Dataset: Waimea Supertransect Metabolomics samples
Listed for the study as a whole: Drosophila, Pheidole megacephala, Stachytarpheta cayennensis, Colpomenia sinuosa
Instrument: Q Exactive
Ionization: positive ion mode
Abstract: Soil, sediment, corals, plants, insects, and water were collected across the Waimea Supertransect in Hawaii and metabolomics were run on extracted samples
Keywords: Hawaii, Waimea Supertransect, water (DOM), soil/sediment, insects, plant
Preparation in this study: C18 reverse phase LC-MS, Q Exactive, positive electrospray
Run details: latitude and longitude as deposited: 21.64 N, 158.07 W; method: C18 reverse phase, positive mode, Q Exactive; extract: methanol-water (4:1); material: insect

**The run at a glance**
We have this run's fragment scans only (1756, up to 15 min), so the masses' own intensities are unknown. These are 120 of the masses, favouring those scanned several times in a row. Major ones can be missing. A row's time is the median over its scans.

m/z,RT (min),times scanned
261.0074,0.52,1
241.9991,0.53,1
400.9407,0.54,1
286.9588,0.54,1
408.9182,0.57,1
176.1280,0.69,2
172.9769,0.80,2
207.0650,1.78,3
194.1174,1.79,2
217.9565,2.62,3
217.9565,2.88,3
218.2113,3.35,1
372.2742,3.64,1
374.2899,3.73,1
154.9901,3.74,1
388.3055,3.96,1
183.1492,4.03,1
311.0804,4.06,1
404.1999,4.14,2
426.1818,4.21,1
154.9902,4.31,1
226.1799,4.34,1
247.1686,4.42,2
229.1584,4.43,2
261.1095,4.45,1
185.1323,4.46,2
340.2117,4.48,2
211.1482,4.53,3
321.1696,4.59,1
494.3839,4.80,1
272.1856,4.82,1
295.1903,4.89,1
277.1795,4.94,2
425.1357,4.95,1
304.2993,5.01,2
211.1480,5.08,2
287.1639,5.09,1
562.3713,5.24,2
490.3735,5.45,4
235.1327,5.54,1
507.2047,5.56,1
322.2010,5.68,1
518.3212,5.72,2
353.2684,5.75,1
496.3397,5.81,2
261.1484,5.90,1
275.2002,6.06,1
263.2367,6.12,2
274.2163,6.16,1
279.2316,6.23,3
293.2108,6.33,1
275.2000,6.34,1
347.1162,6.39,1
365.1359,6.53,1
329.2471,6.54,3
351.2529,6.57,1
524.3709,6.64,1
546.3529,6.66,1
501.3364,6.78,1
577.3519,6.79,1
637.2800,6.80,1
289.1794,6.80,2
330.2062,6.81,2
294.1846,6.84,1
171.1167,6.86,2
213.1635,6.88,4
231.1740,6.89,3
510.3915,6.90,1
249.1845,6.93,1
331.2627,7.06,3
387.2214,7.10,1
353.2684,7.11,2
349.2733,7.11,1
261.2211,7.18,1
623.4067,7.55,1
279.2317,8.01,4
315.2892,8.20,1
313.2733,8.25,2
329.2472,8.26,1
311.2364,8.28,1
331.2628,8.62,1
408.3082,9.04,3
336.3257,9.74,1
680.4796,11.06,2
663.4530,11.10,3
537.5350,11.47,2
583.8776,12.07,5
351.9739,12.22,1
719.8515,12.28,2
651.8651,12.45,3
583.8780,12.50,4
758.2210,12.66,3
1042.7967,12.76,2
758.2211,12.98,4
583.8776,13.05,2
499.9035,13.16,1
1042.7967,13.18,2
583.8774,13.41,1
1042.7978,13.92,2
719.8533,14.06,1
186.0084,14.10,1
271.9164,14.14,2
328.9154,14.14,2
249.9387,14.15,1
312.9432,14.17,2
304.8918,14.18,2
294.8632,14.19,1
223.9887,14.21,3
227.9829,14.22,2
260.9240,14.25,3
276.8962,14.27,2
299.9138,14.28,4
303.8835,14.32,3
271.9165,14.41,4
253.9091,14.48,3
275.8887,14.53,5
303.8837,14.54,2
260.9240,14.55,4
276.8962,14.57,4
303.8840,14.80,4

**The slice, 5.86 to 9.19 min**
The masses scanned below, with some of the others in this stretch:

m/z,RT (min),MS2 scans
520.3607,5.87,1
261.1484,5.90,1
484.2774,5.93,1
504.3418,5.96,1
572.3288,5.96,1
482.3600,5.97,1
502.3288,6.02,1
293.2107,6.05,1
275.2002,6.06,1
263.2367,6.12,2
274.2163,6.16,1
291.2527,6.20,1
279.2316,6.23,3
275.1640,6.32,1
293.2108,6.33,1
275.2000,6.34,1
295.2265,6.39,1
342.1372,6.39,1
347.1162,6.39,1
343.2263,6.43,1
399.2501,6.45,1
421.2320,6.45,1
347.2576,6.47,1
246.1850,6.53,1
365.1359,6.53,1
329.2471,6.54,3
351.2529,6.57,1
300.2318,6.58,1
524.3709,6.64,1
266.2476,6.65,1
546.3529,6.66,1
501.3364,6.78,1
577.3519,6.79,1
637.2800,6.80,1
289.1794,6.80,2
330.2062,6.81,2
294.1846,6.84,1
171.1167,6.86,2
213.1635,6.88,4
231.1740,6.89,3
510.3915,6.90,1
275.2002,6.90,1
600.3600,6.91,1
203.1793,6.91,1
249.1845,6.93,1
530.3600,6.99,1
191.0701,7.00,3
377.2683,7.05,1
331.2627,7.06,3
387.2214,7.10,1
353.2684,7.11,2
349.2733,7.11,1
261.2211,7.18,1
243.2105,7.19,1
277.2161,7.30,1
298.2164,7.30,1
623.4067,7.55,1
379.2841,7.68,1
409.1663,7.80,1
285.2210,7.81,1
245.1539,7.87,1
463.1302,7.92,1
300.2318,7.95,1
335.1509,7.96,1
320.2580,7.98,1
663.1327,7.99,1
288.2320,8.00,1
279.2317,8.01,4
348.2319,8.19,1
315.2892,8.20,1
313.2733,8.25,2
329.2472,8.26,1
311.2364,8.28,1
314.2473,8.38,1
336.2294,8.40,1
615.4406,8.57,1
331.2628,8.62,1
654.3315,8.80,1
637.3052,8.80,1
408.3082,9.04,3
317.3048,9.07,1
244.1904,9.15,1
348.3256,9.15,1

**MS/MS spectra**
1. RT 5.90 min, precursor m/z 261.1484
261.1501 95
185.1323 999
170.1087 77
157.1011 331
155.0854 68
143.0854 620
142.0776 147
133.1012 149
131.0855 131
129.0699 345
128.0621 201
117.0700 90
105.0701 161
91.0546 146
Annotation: Ion formula C16H21O3+; adduct and structure open. Estimated probability 0.99.
Peak formulas, by exact mass: m/z 91.0546 C7H7+ loss of C9H14O3; m/z 105.0701 C8H9+ loss of C8H12O3; m/z 117.0700 C9H9+ loss of C7H12O3; m/z 128.0621 C10H8+•; m/z 129.0699 C10H9+ loss of C6H12O3; m/z 131.0855 C10H11+ loss of C6H10O3; m/z 133.1012 C10H13+ loss of C6H8O3; m/z 142.0776 C11H10+•; m/z 143.0854 C11H11+ loss of C5H10O3; m/z 155.0854 C12H11+ loss of C4H10O3; m/z 157.1011 C12H13+ loss of C4H8O3; m/z 185.1323 C14H17+ loss of C2H4O3; m/z 261.1501 C16H21O3+ (precursor)

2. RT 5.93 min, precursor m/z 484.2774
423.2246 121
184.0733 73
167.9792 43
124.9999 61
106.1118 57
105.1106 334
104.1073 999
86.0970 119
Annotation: Small ions: 104.1073 C5H14NO+, 86.0970 C5H12N+. Possible markers: 104.1073 (choline).

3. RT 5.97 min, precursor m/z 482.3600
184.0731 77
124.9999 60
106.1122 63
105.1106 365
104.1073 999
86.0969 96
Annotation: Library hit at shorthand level: LPC O-16:0 | C24H52NO6P | [M+H]+. Belongs to ether lysophosphatidylcholine.
Peak formulas, by exact mass: m/z 86.0969 C5H12N+; m/z 104.1073 C5H14NO+; m/z 124.9999 C2H6O4P+; m/z 184.0731 C5H15NO4P+

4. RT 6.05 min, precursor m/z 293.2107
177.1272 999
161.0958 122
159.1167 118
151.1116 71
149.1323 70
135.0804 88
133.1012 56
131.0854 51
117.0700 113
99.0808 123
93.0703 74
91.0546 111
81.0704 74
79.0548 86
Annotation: Level 3: related to FA 18:3;O, with -H2 (-2.0157 Da). 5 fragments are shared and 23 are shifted. Ion C18H29O3+, neutral C18H28O3. Treat the relationship as a lead only.
Peak formulas, by exact mass: m/z 79.0548 C6H7+; m/z 81.0704 C6H9+; m/z 91.0546 C7H7+; m/z 93.0703 C7H9+; m/z 99.0808 C6H11O+ loss of C12H18O2; m/z 117.0700 C9H9+ loss of C9H20O3; m/z 131.0854 C10H11+ loss of C8H18O3; m/z 133.1012 C10H13+ loss of C8H16O3; m/z 135.0804 C9H11O+ loss of C9H18O2; m/z 149.1323 C11H17+ loss of C7H12O3; m/z 151.1116 C10H15O+ loss of C8H14O2; m/z 159.1167 C12H15+ loss of C6H14O3; m/z 161.0958 C11H13O+ loss of C7H16O2; m/z 177.1272 C12H17O+ loss of C6H12O2

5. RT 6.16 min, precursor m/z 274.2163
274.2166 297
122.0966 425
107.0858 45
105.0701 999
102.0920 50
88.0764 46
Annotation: Ion formula C18H28NO+; adduct and structure open. Estimated probability 1.00.
Peak formulas, by exact mass: m/z 88.0764 C4H10NO+ loss of C14H18; m/z 102.0920 C5H12NO+ loss of C13H16; m/z 105.0701 C8H9+ loss of C10H19NO; m/z 107.0858 C8H11+ loss of C10H17NO; m/z 122.0966 C8H12N+ loss of C10H16O; m/z 274.2166 C18H28NO+ (precursor)

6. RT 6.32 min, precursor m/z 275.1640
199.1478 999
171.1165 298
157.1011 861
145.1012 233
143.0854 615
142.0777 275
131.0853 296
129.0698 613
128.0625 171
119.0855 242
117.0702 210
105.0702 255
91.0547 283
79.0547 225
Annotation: Ion formula C17H23O3+; adduct and structure open. Estimated probability 0.99.
Peak formulas, by exact mass: m/z 79.0547 C6H7+ loss of C11H16O3; m/z 91.0547 C7H7+ loss of C10H16O3; m/z 105.0702 C8H9+ loss of C9H14O3; m/z 117.0702 C9H9+ loss of C8H14O3; m/z 119.0855 C9H11+ loss of C8H12O3; m/z 128.0625 C10H8+•; m/z 129.0698 C10H9+ loss of C7H14O3; m/z 131.0853 C10H11+ loss of C7H12O3; m/z 142.0777 C11H10+•; m/z 143.0854 C11H11+ loss of C6H12O3; m/z 145.1012 C11H13+ loss of C6H10O3; m/z 157.1011 C12H13+ loss of C5H10O3; m/z 171.1165 C13H15+ loss of C4H8O3; m/z 199.1478 C15H19+ loss of C2H4O3

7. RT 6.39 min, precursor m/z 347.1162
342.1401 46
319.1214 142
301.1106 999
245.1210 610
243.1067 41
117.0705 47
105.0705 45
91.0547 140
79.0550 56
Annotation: Losses from the precursor: CO to 319.1214, CH2O2 to 301.1106. Small ions: 91.0547 C7H7+. Formula candidates: C15H23O7S+, score 0.12.

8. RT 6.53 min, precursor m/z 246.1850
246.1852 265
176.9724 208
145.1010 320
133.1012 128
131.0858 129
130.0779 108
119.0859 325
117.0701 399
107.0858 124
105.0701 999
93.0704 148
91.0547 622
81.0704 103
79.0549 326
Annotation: Probably FA 12:5 amide of isobutylamine, C16H23NO, as [M+H]+. Estimated probability 0.75.
Peak formulas, by exact mass: m/z 79.0549 C6H7+ loss of C10H17NO; m/z 81.0704 C6H9+ loss of C10H15NO; m/z 91.0547 C7H7+ loss of C9H17NO; m/z 93.0704 C7H9+ loss of C9H15NO; m/z 105.0701 C8H9+ loss of C8H15NO; m/z 107.0858 C8H11+ loss of C8H13NO; m/z 117.0701 C9H9+ loss of C7H15NO; m/z 119.0859 C9H11+ loss of C7H13NO; m/z 130.0779 C10H10+•; m/z 131.0858 C10H11+ loss of C6H13NO; m/z 133.1012 C10H13+ loss of C6H11NO; m/z 145.1010 C11H13+ loss of C5H11NO; m/z 246.1852 C16H24NO+ (precursor)

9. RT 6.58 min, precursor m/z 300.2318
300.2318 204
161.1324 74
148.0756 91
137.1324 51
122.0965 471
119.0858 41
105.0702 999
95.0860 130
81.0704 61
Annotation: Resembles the [M+H]+ spectrum of FA 16:2 amide of phenethylamine (m/z 356.2948); the precursor differs by -C4H8. 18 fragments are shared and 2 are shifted. Formula C20H29NO, [M+H]+. Probably C4H8 fewer (shorter chain); the site is not known.
Peak formulas, by exact mass: m/z 81.0704 C6H9+; m/z 95.0860 C7H11+; m/z 105.0702 C8H9+ loss of C12H21NO; m/z 119.0858 C9H11+ loss of C11H19NO; m/z 122.0965 C8H12N+ loss of C12H18O; m/z 137.1324 C10H17+ loss of C10H13NO; m/z 148.0756 C9H10NO+ loss of C11H20; m/z 161.1324 C12H17+ loss of C8H13NO; m/z 300.2318 C20H30NO+ (precursor)

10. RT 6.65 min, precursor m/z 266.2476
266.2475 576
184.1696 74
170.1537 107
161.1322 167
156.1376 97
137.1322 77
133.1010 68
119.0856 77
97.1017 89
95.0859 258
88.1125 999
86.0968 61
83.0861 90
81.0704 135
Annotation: Ion formula C17H32NO+; adduct and structure open. Estimated probability 0.98.
Peak formulas, by exact mass: m/z 81.0704 C6H9+ loss of C11H23NO; m/z 83.0861 C6H11+ loss of C11H21NO; m/z 86.0968 C5H12N+ loss of C12H20O; m/z 88.1125 C5H14N+ loss of C12H18O; m/z 95.0859 C7H11+ loss of C10H21NO; m/z 97.1017 C7H13+ loss of C10H19NO; m/z 119.0856 C9H11+; m/z 133.1010 C10H13+; m/z 137.1322 C10H17+ loss of C7H15NO; m/z 156.1376 C9H18NO+ loss of C8H14; m/z 170.1537 C10H20NO+ loss of C7H12; m/z 184.1696 C11H22NO+ loss of C6H10; m/z 266.2475 C17H32NO+ (precursor)

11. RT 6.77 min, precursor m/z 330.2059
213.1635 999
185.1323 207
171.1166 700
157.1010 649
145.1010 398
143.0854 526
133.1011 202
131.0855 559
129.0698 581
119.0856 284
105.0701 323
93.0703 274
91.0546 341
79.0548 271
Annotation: Ion formula C20H28NO3+; adduct and structure open. Estimated probability 0.92.
Peak formulas, by exact mass: m/z 79.0548 C6H7+; m/z 91.0546 C7H7+; m/z 93.0703 C7H9+; m/z 105.0701 C8H9+; m/z 119.0856 C9H11+; m/z 129.0698 C10H9+; m/z 131.0855 C10H11+ loss of C10H17NO3; m/z 133.1011 C10H13+ loss of C10H15NO3; m/z 143.0854 C11H11+ loss of C9H17NO3; m/z 145.1010 C11H13+ loss of C9H15NO3; m/z 157.1010 C12H13+ loss of C8H15NO3; m/z 171.1166 C13H15+ loss of C7H13NO3; m/z 185.1323 C14H17+ loss of C6H11NO3; m/z 213.1635 C16H21+ loss of C4H7NO3

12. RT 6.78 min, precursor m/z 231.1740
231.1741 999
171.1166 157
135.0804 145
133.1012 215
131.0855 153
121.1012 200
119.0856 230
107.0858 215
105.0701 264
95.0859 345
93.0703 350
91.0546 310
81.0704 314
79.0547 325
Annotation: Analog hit: FA 18:4+1O | CCC=CCC1C(=O)C=CC1CCCCCCCC(=O)O | [M+H-H2O]+ | delta -44.0262 | -C2H4O. (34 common, 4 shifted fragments) Ion formula C16H23O+. The scaffold is a hypothesis.
Peak formulas, by exact mass: m/z 79.0547 C6H7+ loss of C10H16O; m/z 81.0704 C6H9+ loss of C10H14O; m/z 91.0546 C7H7+ loss of C9H16O; m/z 93.0703 C7H9+ loss of C9H14O; m/z 95.0859 C7H11+ loss of C9H12O; m/z 105.0701 C8H9+ loss of C8H14O; m/z 107.0858 C8H11+ loss of C8H12O; m/z 119.0856 C9H11+ loss of C7H12O; m/z 121.1012 C9H13+ loss of C7H10O; m/z 131.0855 C10H11+ loss of C6H12O; m/z 133.1012 C10H13+ loss of C6H10O; m/z 135.0804 C9H11O+ loss of C7H12; m/z 171.1166 C13H15+ loss of C3H8O; m/z 231.1741 C16H23O+ (precursor)

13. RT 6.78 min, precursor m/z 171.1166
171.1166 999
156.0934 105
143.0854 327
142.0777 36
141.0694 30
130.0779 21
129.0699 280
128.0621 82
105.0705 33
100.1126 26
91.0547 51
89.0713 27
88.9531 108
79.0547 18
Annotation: Ion formula C13H15+; adduct and structure open. Estimated probability 0.99.
Peak formulas, by exact mass: m/z 79.0547 C6H7+ loss of C7H8; m/z 91.0547 C7H7+ loss of C6H8; m/z 105.0705 C8H9+ loss of C5H6; m/z 128.0621 C10H8+•; m/z 129.0699 C10H9+ loss of C3H6; m/z 141.0694 C11H9+ loss of C2H6; m/z 142.0777 C11H10+•; m/z 143.0854 C11H11+ loss of C2H4; m/z 156.0934 C12H12+•; m/z 171.1166 C13H15+ (precursor)

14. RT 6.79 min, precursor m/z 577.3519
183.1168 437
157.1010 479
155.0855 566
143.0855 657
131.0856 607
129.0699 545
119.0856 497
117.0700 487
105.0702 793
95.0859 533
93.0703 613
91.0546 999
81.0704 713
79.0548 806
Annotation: Formula candidates: C36H49O6+, score 0.85. Assuming C36H49O6+: peaks explained: 183.1168 C14H15+, 157.1010 C12H13+, 155.0855 C12H11+, 143.0855 C11H11+, 131.0856 C10H11+, 129.0699 C10H9+, 119.0856 C9H11+, 117.0700 C9H9+, 105.0702 C8H9+, 95.0859 C7H11+, 93.0703 C7H9+, 91.0546 C7H7+, 81.0704 C6H9+, 79.0548 C6H7+.

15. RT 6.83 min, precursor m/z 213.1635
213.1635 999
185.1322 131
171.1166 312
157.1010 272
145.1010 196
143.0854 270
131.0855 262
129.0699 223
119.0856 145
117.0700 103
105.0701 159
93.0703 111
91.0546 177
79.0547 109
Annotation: Ion formula C16H21+; adduct and structure open. Estimated probability 1.00.
Peak formulas, by exact mass: m/z 79.0547 C6H7+ loss of C10H14; m/z 91.0546 C7H7+ loss of C9H14; m/z 93.0703 C7H9+ loss of C9H12; m/z 105.0701 C8H9+ loss of C8H12; m/z 117.0700 C9H9+ loss of C7H12; m/z 119.0856 C9H11+ loss of C7H10; m/z 129.0699 C10H9+ loss of C6H12; m/z 131.0855 C10H11+ loss of C6H10; m/z 143.0854 C11H11+ loss of C5H10; m/z 145.1010 C11H13+ loss of C5H8; m/z 157.1010 C12H13+ loss of C4H8; m/z 171.1166 C13H15+ loss of C3H6; m/z 185.1322 C14H17+ loss of C2H4; m/z 213.1635 C16H21+ (precursor)

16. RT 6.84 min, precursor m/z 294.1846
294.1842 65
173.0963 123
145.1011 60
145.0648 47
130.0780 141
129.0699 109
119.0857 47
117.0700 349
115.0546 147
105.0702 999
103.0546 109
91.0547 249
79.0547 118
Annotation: Ion formula C20H24NO+; adduct and structure open. Estimated probability 0.97.
Peak formulas, by exact mass: m/z 79.0547 C6H7+; m/z 91.0547 C7H7+; m/z 103.0546 C8H7+ loss of C12H17NO; m/z 105.0702 C8H9+ loss of C12H15NO; m/z 115.0546 C9H7+ loss of C11H17NO; m/z 117.0700 C9H9+ loss of C11H15NO; m/z 119.0857 C9H11+ loss of C11H13NO; m/z 129.0699 C10H9+ loss of C10H15NO; m/z 130.0780 C10H10+•; m/z 145.0648 C10H9O+ loss of C10H15N; m/z 145.1011 C11H13+ loss of C9H11NO; m/z 173.0963 C12H13O+ loss of C8H11N; m/z 294.1842 C20H24NO+ (precursor)

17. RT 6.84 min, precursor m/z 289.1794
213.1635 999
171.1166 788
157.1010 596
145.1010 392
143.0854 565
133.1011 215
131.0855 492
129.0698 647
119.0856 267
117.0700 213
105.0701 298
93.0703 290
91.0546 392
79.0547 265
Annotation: Ion formula C18H25O3+; adduct and structure open. Estimated probability 0.99.
Peak formulas, by exact mass: m/z 79.0547 C6H7+; m/z 91.0546 C7H7+ loss of C11H18O3; m/z 93.0703 C7H9+ loss of C11H16O3; m/z 105.0701 C8H9+ loss of C10H16O3; m/z 117.0700 C9H9+ loss of C9H16O3; m/z 119.0856 C9H11+ loss of C9H14O3; m/z 129.0698 C10H9+ loss of C8H16O3; m/z 131.0855 C10H11+ loss of C8H14O3; m/z 133.1011 C10H13+ loss of C8H12O3; m/z 143.0854 C11H11+ loss of C7H14O3; m/z 145.1010 C11H13+ loss of C7H12O3; m/z 157.1010 C12H13+ loss of C6H12O3; m/z 171.1166 C13H15+ loss of C5H10O3; m/z 213.1635 C16H21+ loss of C2H4O3
Candidates for C18H24O3 [M+H]+, with the chance of each: 2-[(13Z)-hexadeca-13,15-dien-2,4-diynoxy]acetic acid, C=CC=CCCCCCCCC#CC#CCOCC(=O)O (0.11); none of these (0.89)

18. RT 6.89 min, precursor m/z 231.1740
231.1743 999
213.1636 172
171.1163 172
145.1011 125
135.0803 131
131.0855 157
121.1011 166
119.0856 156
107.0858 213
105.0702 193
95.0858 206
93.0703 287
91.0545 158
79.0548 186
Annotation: Ion formula C16H23O+; adduct and structure open. Estimated probability 1.00.
Peak formulas, by exact mass: m/z 79.0548 C6H7+ loss of C10H16O; m/z 91.0545 C7H7+ loss of C9H16O; m/z 93.0703 C7H9+ loss of C9H14O; m/z 95.0858 C7H11+ loss of C9H12O; m/z 105.0702 C8H9+ loss of C8H14O; m/z 107.0858 C8H11+ loss of C8H12O; m/z 119.0856 C9H11+ loss of C7H12O; m/z 121.1011 C9H13+ loss of C7H10O; m/z 131.0855 C10H11+ loss of C6H12O; m/z 135.0803 C9H11O+ loss of C7H12; m/z 145.1011 C11H13+ loss of C5H10O; m/z 171.1163 C13H15+ loss of C3H8O; m/z 213.1636 C16H21+ loss of H2O; m/z 231.1743 C16H23O+ (precursor)

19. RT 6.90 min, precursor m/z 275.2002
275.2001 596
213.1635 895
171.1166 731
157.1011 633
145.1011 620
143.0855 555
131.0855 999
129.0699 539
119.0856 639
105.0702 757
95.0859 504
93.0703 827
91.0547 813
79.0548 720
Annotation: Ion formula C18H27O2+; adduct and structure open. Estimated probability 0.99.
Peak formulas, by exact mass: m/z 79.0548 C6H7+ loss of C12H20O2; m/z 91.0547 C7H7+ loss of C11H20O2; m/z 93.0703 C7H9+ loss of C11H18O2; m/z 95.0859 C7H11+ loss of C11H16O2; m/z 105.0702 C8H9+ loss of C10H18O2; m/z 119.0856 C9H11+ loss of C9H16O2; m/z 129.0699 C10H9+ loss of C8H18O2; m/z 131.0855 C10H11+ loss of C8H16O2; m/z 143.0855 C11H11+ loss of C7H16O2; m/z 145.1011 C11H13+ loss of C7H14O2; m/z 157.1011 C12H13+ loss of C6H14O2; m/z 171.1166 C13H15+ loss of C5H12O2; m/z 213.1635 C16H21+ loss of C2H6O2; m/z 275.2001 C18H27O2+ (precursor)

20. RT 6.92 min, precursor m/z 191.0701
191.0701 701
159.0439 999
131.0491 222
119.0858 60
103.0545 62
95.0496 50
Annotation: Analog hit: Sinapyl alcohol | COc1cc(C=CCO)cc(OC)c1O | [M+H-H2O]+ | delta -2.0157 | -H2. 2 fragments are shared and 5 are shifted. Ion formula C11H11O3+. The scaffold is a hypothesis.
Peak formulas, by exact mass: m/z 95.0496 C6H7O+ loss of C5H4O2; m/z 103.0545 C8H7+ loss of C3H4O3; m/z 119.0858 C9H11+ loss of C2O3; m/z 131.0491 C9H7O+ loss of C2H4O2; m/z 159.0439 C10H7O2+ loss of CH4O; m/z 191.0701 C11H11O3+ (precursor)

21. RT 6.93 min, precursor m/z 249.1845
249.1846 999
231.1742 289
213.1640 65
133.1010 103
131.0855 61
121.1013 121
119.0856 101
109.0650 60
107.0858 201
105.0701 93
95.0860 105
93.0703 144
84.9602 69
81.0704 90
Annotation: Ion formula C16H25O2+; adduct and structure open. Estimated probability 0.99.
Peak formulas, by exact mass: m/z 81.0704 C6H9+ loss of C10H16O2; m/z 93.0703 C7H9+ loss of C9H16O2; m/z 95.0860 C7H11+ loss of C9H14O2; m/z 105.0701 C8H9+ loss of C8H16O2; m/z 107.0858 C8H11+ loss of C8H14O2; m/z 109.0650 C7H9O+ loss of C9H16O; m/z 119.0856 C9H11+ loss of C7H14O2; m/z 121.1013 C9H13+ loss of C7H12O2; m/z 131.0855 C10H11+ loss of C6H14O2; m/z 133.1010 C10H13+ loss of C6H12O2; m/z 213.1640 C16H21+ loss of 2 H2O; m/z 231.1742 C16H23O+ loss of H2O; m/z 249.1846 C16H25O2+ (precursor)

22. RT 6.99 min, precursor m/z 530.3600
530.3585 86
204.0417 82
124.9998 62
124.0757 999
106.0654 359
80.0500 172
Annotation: Ion formula C28H53NO6P+; adduct and structure open. Estimated probability 0.96.
Peak formulas, by exact mass: m/z 80.0500 C5H6N+; m/z 106.0654 C7H8N+; m/z 124.0757 C7H10NO+; m/z 124.9998 C2H6O4P+; m/z 204.0417 C7H11NO4P+; m/z 530.3585 C28H53NO6P+ (precursor)
Candidates for C28H52NO6P [M+H]+, with the chance of each: CCCCCCCCCCCCCCCCCCOCC(O)COP(=O)([O-])OCC[n+]1ccccc1 (0.34); CCCCCCCCCCCCCCCCOCC(COP(=O)([O-])OCC[n+]1ccccc1)OCC (0.12); none of these (0.54)

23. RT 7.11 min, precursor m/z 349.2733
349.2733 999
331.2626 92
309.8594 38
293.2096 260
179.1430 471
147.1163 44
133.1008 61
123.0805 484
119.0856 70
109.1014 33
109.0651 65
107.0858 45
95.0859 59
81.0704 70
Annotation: Likely formula C22H36O3 ([M+H]+, ion C22H37O3+). Estimated probability 0.80.
Peak formulas, by exact mass: m/z 81.0704 C6H9+; m/z 95.0859 C7H11+; m/z 107.0858 C8H11+; m/z 109.0651 C7H9O+; m/z 109.1014 C8H13+; m/z 119.0856 C9H11+; m/z 123.0805 C8H11O+; m/z 133.1008 C10H13+; m/z 147.1163 C11H15+; m/z 179.1430 C12H19O+ loss of C10H18O2; m/z 331.2626 C22H35O2+ loss of H2O; m/z 349.2733 C22H37O3+ (precursor)
Candidates for C22H36O3 [M+H]+, with the chance of each: 12,15-Epoxy-13,14-dimethyleicosa-10,12,14-trienoic acid, CCCCCc1oc(C=CCCCCCCCCC(=O)O)c(C)c1C (0.31); none of these (0.69)

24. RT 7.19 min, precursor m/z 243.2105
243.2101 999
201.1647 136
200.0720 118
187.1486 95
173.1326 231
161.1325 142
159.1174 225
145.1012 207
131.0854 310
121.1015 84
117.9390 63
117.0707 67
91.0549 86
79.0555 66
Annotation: Ion formula C18H27+; adduct and structure open. Estimated probability 1.00.
Peak formulas, by exact mass: m/z 91.0549 C7H7+ loss of C11H20; m/z 117.0707 C9H9+ loss of C9H18; m/z 121.1015 C9H13+ loss of C9H14; m/z 131.0854 C10H11+ loss of C8H16; m/z 145.1012 C11H13+ loss of C7H14; m/z 159.1174 C12H15+ loss of C6H12; m/z 161.1325 C12H17+ loss of C6H10; m/z 173.1326 C13H17+ loss of C5H10; m/z 187.1486 C14H19+ loss of C4H8; m/z 201.1647 C15H21+ loss of C3H6; m/z 243.2101 C18H27+ (precursor)
Candidates for C18H28O [M+H-H2O]+, with the chance of each: CCC=CCC=CCC=CC=CC(O)CC=CCC (in silico) (0.04); CCC=CCC=CC=CC(O)CC=CCC=CCC (in silico) (0.03); CCC=CCC=CCC=CCC=CC=CC(O)CC (in silico) (0.03); none of these (0.90)

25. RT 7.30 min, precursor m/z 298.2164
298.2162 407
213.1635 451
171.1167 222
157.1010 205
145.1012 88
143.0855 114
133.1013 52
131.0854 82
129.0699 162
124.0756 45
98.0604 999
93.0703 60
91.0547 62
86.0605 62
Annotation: Ion formula C20H28NO+; adduct and structure open. Estimated probability 0.99.
Peak formulas, by exact mass: m/z 86.0605 C4H8NO+; m/z 91.0547 C7H7+; m/z 93.0703 C7H9+; m/z 98.0604 C5H8NO+; m/z 124.0756 C7H10NO+ loss of C13H18; m/z 129.0699 C10H9+ loss of C10H19NO; m/z 131.0854 C10H11+ loss of C10H17NO; m/z 133.1013 C10H13+ loss of C10H15NO; m/z 143.0855 C11H11+ loss of C9H17NO; m/z 145.1012 C11H13+ loss of C9H15NO; m/z 157.1010 C12H13+ loss of C8H15NO; m/z 171.1167 C13H15+ loss of C7H13NO; m/z 213.1635 C16H21+ loss of C4H7NO; m/z 298.2162 C20H28NO+ (precursor)

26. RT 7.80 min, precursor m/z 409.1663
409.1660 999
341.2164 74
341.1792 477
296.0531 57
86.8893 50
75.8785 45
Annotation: Formula candidates: C24H26ClN2O2+, score 0.09.

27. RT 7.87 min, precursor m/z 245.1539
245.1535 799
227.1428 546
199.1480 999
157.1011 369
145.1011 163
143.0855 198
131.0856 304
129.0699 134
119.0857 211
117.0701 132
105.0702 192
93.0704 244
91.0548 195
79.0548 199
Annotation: Ion formula C16H21O2+; adduct and structure open. Estimated probability 1.00.
Peak formulas, by exact mass: m/z 79.0548 C6H7+ loss of C10H14O2; m/z 91.0548 C7H7+ loss of C9H14O2; m/z 93.0704 C7H9+ loss of C9H12O2; m/z 105.0702 C8H9+ loss of C8H12O2; m/z 117.0701 C9H9+ loss of C7H12O2; m/z 119.0857 C9H11+ loss of C7H10O2; m/z 129.0699 C10H9+ loss of C6H12O2; m/z 131.0856 C10H11+ loss of C6H10O2; m/z 143.0855 C11H11+ loss of C5H10O2; m/z 145.1011 C11H13+ loss of C5H8O2; m/z 157.1011 C12H13+ loss of C4H8O2; m/z 199.1480 C15H19+ loss of CH2O2; m/z 227.1428 C16H19O+ loss of H2O; m/z 245.1535 C16H21O2+ (precursor)

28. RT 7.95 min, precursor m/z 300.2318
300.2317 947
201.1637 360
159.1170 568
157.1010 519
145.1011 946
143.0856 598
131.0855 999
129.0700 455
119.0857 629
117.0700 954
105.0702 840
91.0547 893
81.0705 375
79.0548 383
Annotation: Ion formula C20H30NO+; adduct and structure open. Estimated probability 0.99.
Peak formulas, by exact mass: m/z 79.0548 C6H7+; m/z 81.0705 C6H9+; m/z 91.0547 C7H7+; m/z 105.0702 C8H9+ loss of C12H21NO; m/z 117.0700 C9H9+ loss of C11H21NO; m/z 119.0857 C9H11+ loss of C11H19NO; m/z 129.0700 C10H9+ loss of C10H21NO; m/z 131.0855 C10H11+ loss of C10H19NO; m/z 143.0856 C11H11+ loss of C9H19NO; m/z 145.1011 C11H13+ loss of C9H17NO; m/z 157.1010 C12H13+ loss of C8H17NO; m/z 159.1170 C12H15+ loss of C8H15NO; m/z 201.1637 C15H21+ loss of C5H9NO; m/z 300.2317 C20H30NO+ (precursor)

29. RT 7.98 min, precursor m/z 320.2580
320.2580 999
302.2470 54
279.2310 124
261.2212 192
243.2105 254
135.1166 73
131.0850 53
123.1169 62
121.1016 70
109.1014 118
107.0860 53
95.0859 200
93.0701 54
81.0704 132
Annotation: Ion formula C20H34NO2+; adduct and structure open. Estimated probability 0.99.
Peak formulas, by exact mass: m/z 81.0704 C6H9+; m/z 93.0701 C7H9+; m/z 95.0859 C7H11+; m/z 107.0860 C8H11+; m/z 109.1014 C8H13+; m/z 121.1016 C9H13+ loss of C11H21NO2; m/z 123.1169 C9H15+ loss of C11H19NO2; m/z 131.0850 C10H11+ loss of C10H23NO2; m/z 135.1166 C10H15+ loss of C10H19NO2; m/z 243.2105 C18H27+ loss of C2H7NO2; m/z 261.2212 C18H29O+ loss of C2H5NO; m/z 320.2580 C20H34NO2+ (precursor)

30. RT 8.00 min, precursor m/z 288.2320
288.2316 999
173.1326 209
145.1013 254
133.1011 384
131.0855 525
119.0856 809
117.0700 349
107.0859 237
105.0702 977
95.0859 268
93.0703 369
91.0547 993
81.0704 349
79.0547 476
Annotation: Ion formula C19H30NO+; adduct and structure open. Estimated probability 0.98.
Peak formulas, by exact mass: m/z 79.0547 C6H7+; m/z 81.0704 C6H9+; m/z 91.0547 C7H7+ loss of C12H23NO; m/z 93.0703 C7H9+ loss of C12H21NO; m/z 95.0859 C7H11+ loss of C12H19NO; m/z 105.0702 C8H9+ loss of C11H21NO; m/z 107.0859 C8H11+ loss of C11H19NO; m/z 117.0700 C9H9+ loss of C10H21NO; m/z 119.0856 C9H11+ loss of C10H19NO; m/z 131.0855 C10H11+ loss of C9H19NO; m/z 133.1011 C10H13+ loss of C9H17NO; m/z 145.1013 C11H13+ loss of C8H17NO; m/z 173.1326 C13H17+ loss of C6H13NO; m/z 288.2316 C19H30NO+ (precursor)

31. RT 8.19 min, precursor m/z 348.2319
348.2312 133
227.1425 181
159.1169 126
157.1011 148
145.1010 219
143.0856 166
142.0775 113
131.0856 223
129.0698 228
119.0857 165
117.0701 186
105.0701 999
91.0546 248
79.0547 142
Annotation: Ion formula C24H30NO+; adduct and structure open. Estimated probability 0.93.
Peak formulas, by exact mass: m/z 79.0547 C6H7+; m/z 91.0546 C7H7+; m/z 105.0701 C8H9+; m/z 117.0701 C9H9+; m/z 119.0857 C9H11+; m/z 129.0698 C10H9+; m/z 131.0856 C10H11+; m/z 142.0775 C11H10+•; m/z 143.0856 C11H11+; m/z 145.1010 C11H13+; m/z 157.1011 C12H13+ loss of C12H17NO; m/z 159.1169 C12H15+ loss of C12H15NO; m/z 227.1425 C16H19O+ loss of C8H11N; m/z 348.2312 C24H30NO+ (precursor)

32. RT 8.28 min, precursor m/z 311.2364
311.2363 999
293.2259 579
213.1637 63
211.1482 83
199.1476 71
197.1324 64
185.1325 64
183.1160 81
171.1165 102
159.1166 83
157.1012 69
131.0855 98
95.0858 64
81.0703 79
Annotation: Ion formula C22H31O+; adduct and structure open. Estimated probability 1.00.
Peak formulas, by exact mass: m/z 81.0703 C6H9+; m/z 95.0858 C7H11+; m/z 131.0855 C10H11+ loss of C12H20O; m/z 157.1012 C12H13+ loss of C10H18O; m/z 159.1166 C12H15+ loss of C10H16O; m/z 171.1165 C13H15+ loss of C9H16O; m/z 185.1325 C14H17+ loss of C8H14O; m/z 197.1324 C15H17+ loss of C7H14O; m/z 199.1476 C15H19+ loss of C7H12O; m/z 211.1482 C16H19+ loss of C6H12O; m/z 213.1637 C16H21+ loss of C6H10O; m/z 293.2259 C22H29+ loss of H2O; m/z 311.2363 C22H31O+ (precursor)

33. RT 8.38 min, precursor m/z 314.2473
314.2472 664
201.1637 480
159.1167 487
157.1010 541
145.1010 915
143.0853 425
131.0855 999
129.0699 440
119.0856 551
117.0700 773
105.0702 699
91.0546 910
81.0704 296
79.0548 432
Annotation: Ion formula C21H32NO+; adduct and structure open. Estimated probability 0.97.
Peak formulas, by exact mass: m/z 79.0548 C6H7+; m/z 81.0704 C6H9+; m/z 91.0546 C7H7+; m/z 105.0702 C8H9+; m/z 117.0700 C9H9+ loss of C12H23NO; m/z 119.0856 C9H11+ loss of C12H21NO; m/z 129.0699 C10H9+ loss of C11H23NO; m/z 131.0855 C10H11+ loss of C11H21NO; m/z 143.0853 C11H11+ loss of C10H21NO; m/z 145.1010 C11H13+ loss of C10H19NO; m/z 157.1010 C12H13+ loss of C9H19NO; m/z 159.1167 C12H15+ loss of C9H17NO; m/z 201.1637 C15H21+ loss of C6H11NO; m/z 314.2472 C21H32NO+ (precursor)

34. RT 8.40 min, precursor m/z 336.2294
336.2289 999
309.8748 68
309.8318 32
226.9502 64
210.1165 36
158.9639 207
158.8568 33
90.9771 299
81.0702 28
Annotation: Ion formula C21H31NNaO+; adduct and structure open. This ion alone may not settle the call.

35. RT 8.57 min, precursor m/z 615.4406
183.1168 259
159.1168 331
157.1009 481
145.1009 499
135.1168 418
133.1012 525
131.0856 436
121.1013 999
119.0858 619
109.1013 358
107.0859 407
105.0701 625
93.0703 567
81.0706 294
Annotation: Ion formula C41H59O4+; adduct and structure open. Estimated probability 0.93. Class: Prenol lipids.
Peak formulas, by exact mass: m/z 81.0706 C6H9+; m/z 93.0703 C7H9+; m/z 105.0701 C8H9+; m/z 107.0859 C8H11+; m/z 109.1013 C8H13+; m/z 119.0858 C9H11+; m/z 121.1013 C9H13+; m/z 131.0856 C10H11+; m/z 133.1012 C10H13+; m/z 135.1168 C10H15+; m/z 145.1009 C11H13+; m/z 157.1009 C12H13+; m/z 159.1168 C12H15+; m/z 183.1168 C14H15+

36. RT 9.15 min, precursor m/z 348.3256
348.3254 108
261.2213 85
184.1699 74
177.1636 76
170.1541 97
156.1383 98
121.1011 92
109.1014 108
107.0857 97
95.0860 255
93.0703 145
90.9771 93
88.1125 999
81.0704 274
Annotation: Ion formula C23H42NO+; adduct and structure open. Estimated probability 1.00. Class: Fatty Acyls.
Peak formulas, by exact mass: m/z 81.0704 C6H9+; m/z 88.1125 C5H14N+; m/z 93.0703 C7H9+; m/z 95.0860 C7H11+; m/z 107.0857 C8H11+; m/z 109.1014 C8H13+; m/z 121.1011 C9H13+; m/z 156.1383 C9H18NO+ loss of C14H24; m/z 170.1541 C10H20NO+ loss of C13H22; m/z 177.1636 C13H21+ loss of C10H21NO; m/z 184.1699 C11H22NO+ loss of C12H20; m/z 261.2213 C18H29O+ loss of C5H13N; m/z 348.3254 C23H42NO+ (precursor)

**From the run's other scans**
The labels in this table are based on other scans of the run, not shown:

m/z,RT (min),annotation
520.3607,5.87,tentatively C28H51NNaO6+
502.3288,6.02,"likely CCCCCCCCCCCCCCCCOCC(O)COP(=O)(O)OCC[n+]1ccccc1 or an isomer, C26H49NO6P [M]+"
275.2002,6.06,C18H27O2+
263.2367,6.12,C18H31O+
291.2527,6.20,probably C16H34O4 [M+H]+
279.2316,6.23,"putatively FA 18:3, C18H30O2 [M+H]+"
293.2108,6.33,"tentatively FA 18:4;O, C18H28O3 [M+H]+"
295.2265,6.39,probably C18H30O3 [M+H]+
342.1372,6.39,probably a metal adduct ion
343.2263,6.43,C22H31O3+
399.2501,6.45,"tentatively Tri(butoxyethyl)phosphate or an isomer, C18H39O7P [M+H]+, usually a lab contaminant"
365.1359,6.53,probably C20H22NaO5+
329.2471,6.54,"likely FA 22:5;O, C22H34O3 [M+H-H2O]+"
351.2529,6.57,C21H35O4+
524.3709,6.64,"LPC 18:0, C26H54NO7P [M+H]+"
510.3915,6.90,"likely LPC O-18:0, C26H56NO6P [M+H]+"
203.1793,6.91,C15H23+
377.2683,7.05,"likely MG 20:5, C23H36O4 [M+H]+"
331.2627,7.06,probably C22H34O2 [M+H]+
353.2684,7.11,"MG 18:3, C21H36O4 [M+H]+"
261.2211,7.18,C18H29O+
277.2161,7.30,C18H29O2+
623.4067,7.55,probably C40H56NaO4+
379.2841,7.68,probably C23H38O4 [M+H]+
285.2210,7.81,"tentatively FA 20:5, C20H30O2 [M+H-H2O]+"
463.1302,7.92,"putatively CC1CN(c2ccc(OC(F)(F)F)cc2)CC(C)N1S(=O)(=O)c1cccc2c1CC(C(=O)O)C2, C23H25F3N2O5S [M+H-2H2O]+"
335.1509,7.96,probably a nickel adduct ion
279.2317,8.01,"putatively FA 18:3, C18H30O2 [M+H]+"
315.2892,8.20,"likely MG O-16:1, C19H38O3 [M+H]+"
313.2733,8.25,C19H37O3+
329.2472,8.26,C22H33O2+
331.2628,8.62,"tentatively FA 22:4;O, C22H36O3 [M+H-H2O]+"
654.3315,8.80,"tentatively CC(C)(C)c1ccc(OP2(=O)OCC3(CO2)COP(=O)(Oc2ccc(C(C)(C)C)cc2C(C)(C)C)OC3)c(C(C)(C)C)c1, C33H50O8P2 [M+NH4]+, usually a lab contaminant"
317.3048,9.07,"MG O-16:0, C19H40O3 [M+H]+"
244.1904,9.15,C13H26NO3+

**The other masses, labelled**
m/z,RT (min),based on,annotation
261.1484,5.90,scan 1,C16H21O3+
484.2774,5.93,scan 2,unknown
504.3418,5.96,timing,probably [M+Na]+ of the molecule that gives 482.3600 (putatively LPC O-16:0)
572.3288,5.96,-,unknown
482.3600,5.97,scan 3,"putatively LPC O-16:0, C24H52NO6P [M+H]+"
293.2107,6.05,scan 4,C18H29O3+
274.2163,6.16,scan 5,C18H28NO+
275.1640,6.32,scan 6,C17H23O3+
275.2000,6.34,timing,probably [M+H-H2O]+ of the molecule that gives 293.2108 (tentatively FA 18:4;O)
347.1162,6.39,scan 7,unknown
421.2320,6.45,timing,"probably [M+Na]+ of the molecule that gives 399.2501 (tentatively Tri(butoxyethyl)phosphate or an isomer), usually a lab contaminant"
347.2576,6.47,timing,probably [M+H]+ of the molecule that gives 329.2471 (likely FA 22:5;O)
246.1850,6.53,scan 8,"likely FA 12:5 amide of isobutylamine, C16H23NO [M+H]+"
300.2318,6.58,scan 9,probably C20H29NO [M+H]+
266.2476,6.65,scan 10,C17H32NO+
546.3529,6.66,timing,probably [M+Na]+ of the molecule that gives 524.3709 (LPC 18:0)
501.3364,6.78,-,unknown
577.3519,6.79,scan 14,unknown
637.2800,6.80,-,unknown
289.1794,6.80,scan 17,C18H25O3+
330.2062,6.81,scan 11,C20H28NO3+
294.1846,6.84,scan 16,C20H24NO+
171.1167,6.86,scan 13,C13H15+
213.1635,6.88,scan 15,C16H21+
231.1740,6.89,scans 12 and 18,C16H23O+
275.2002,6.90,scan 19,C18H27O2+
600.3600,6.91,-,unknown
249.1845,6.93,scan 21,C16H25O2+
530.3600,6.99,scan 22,C28H53NO6P+
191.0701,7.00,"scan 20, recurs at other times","C11H11O3+ (perhaps background, or a peak's tail)"
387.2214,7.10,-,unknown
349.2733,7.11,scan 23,probably C22H36O3 [M+H]+
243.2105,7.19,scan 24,C18H27+
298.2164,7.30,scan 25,C20H28NO+
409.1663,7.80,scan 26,unknown
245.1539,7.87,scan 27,C16H21O2+
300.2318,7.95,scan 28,C20H30NO+
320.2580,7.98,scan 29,C20H34NO2+
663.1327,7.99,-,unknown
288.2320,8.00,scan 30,C19H30NO+
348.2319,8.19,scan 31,C24H30NO+
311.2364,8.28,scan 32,C22H31O+
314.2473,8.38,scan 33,C21H32NO+
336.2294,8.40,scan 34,probably C21H31NNaO+
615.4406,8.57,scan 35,C41H59O4+
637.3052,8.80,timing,"probably [M+H]+ of the molecule that gives 654.3315 (C33H50O8P2), usually a lab contaminant"
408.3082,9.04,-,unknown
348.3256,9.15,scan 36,C23H42NO+

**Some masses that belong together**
- At 5.97 min, 2 masses probably come from one molecule, putatively LPC O-16:0 (C24H52NO6P): 482.3600 [M+H]+ and 504.3418 [M+Na]+.
- At 6.33 min, 2 masses probably come from one molecule, tentatively FA 18:4;O (C18H28O3): 293.2108 [M+H]+ and 275.2000 [M+H-H2O]+.
- At 6.45 min, 2 masses probably come from one molecule, tentatively Tri(butoxyethyl)phosphate or an isomer (C18H39O7P), usually a lab contaminant: 399.2501 [M+H]+ and 421.2320 [M+Na]+.
- At 6.54 min, 2 masses probably come from one molecule, likely FA 22:5;O (C22H34O3): 329.2471 [M+H-H2O]+ and 347.2576 [M+H]+.
- At 6.64 min, 2 masses probably come from one molecule, LPC 18:0 (C26H54NO7P): 524.3709 [M+H]+ and 546.3529 [M+Na]+.
- At 8.80 min, 2 masses probably come from one molecule, tentatively CC(C)(C)c1ccc(OP2(=O)OCC3(CO2)COP(=O)(Oc2ccc(C(C)(C)C)cc2C(C)(C)C)OC3)c(C(C)(C)C)c1 (C33H50O8P2), usually a lab contaminant: 654.3315 [M+NH4]+ and 637.3052 [M+H]+.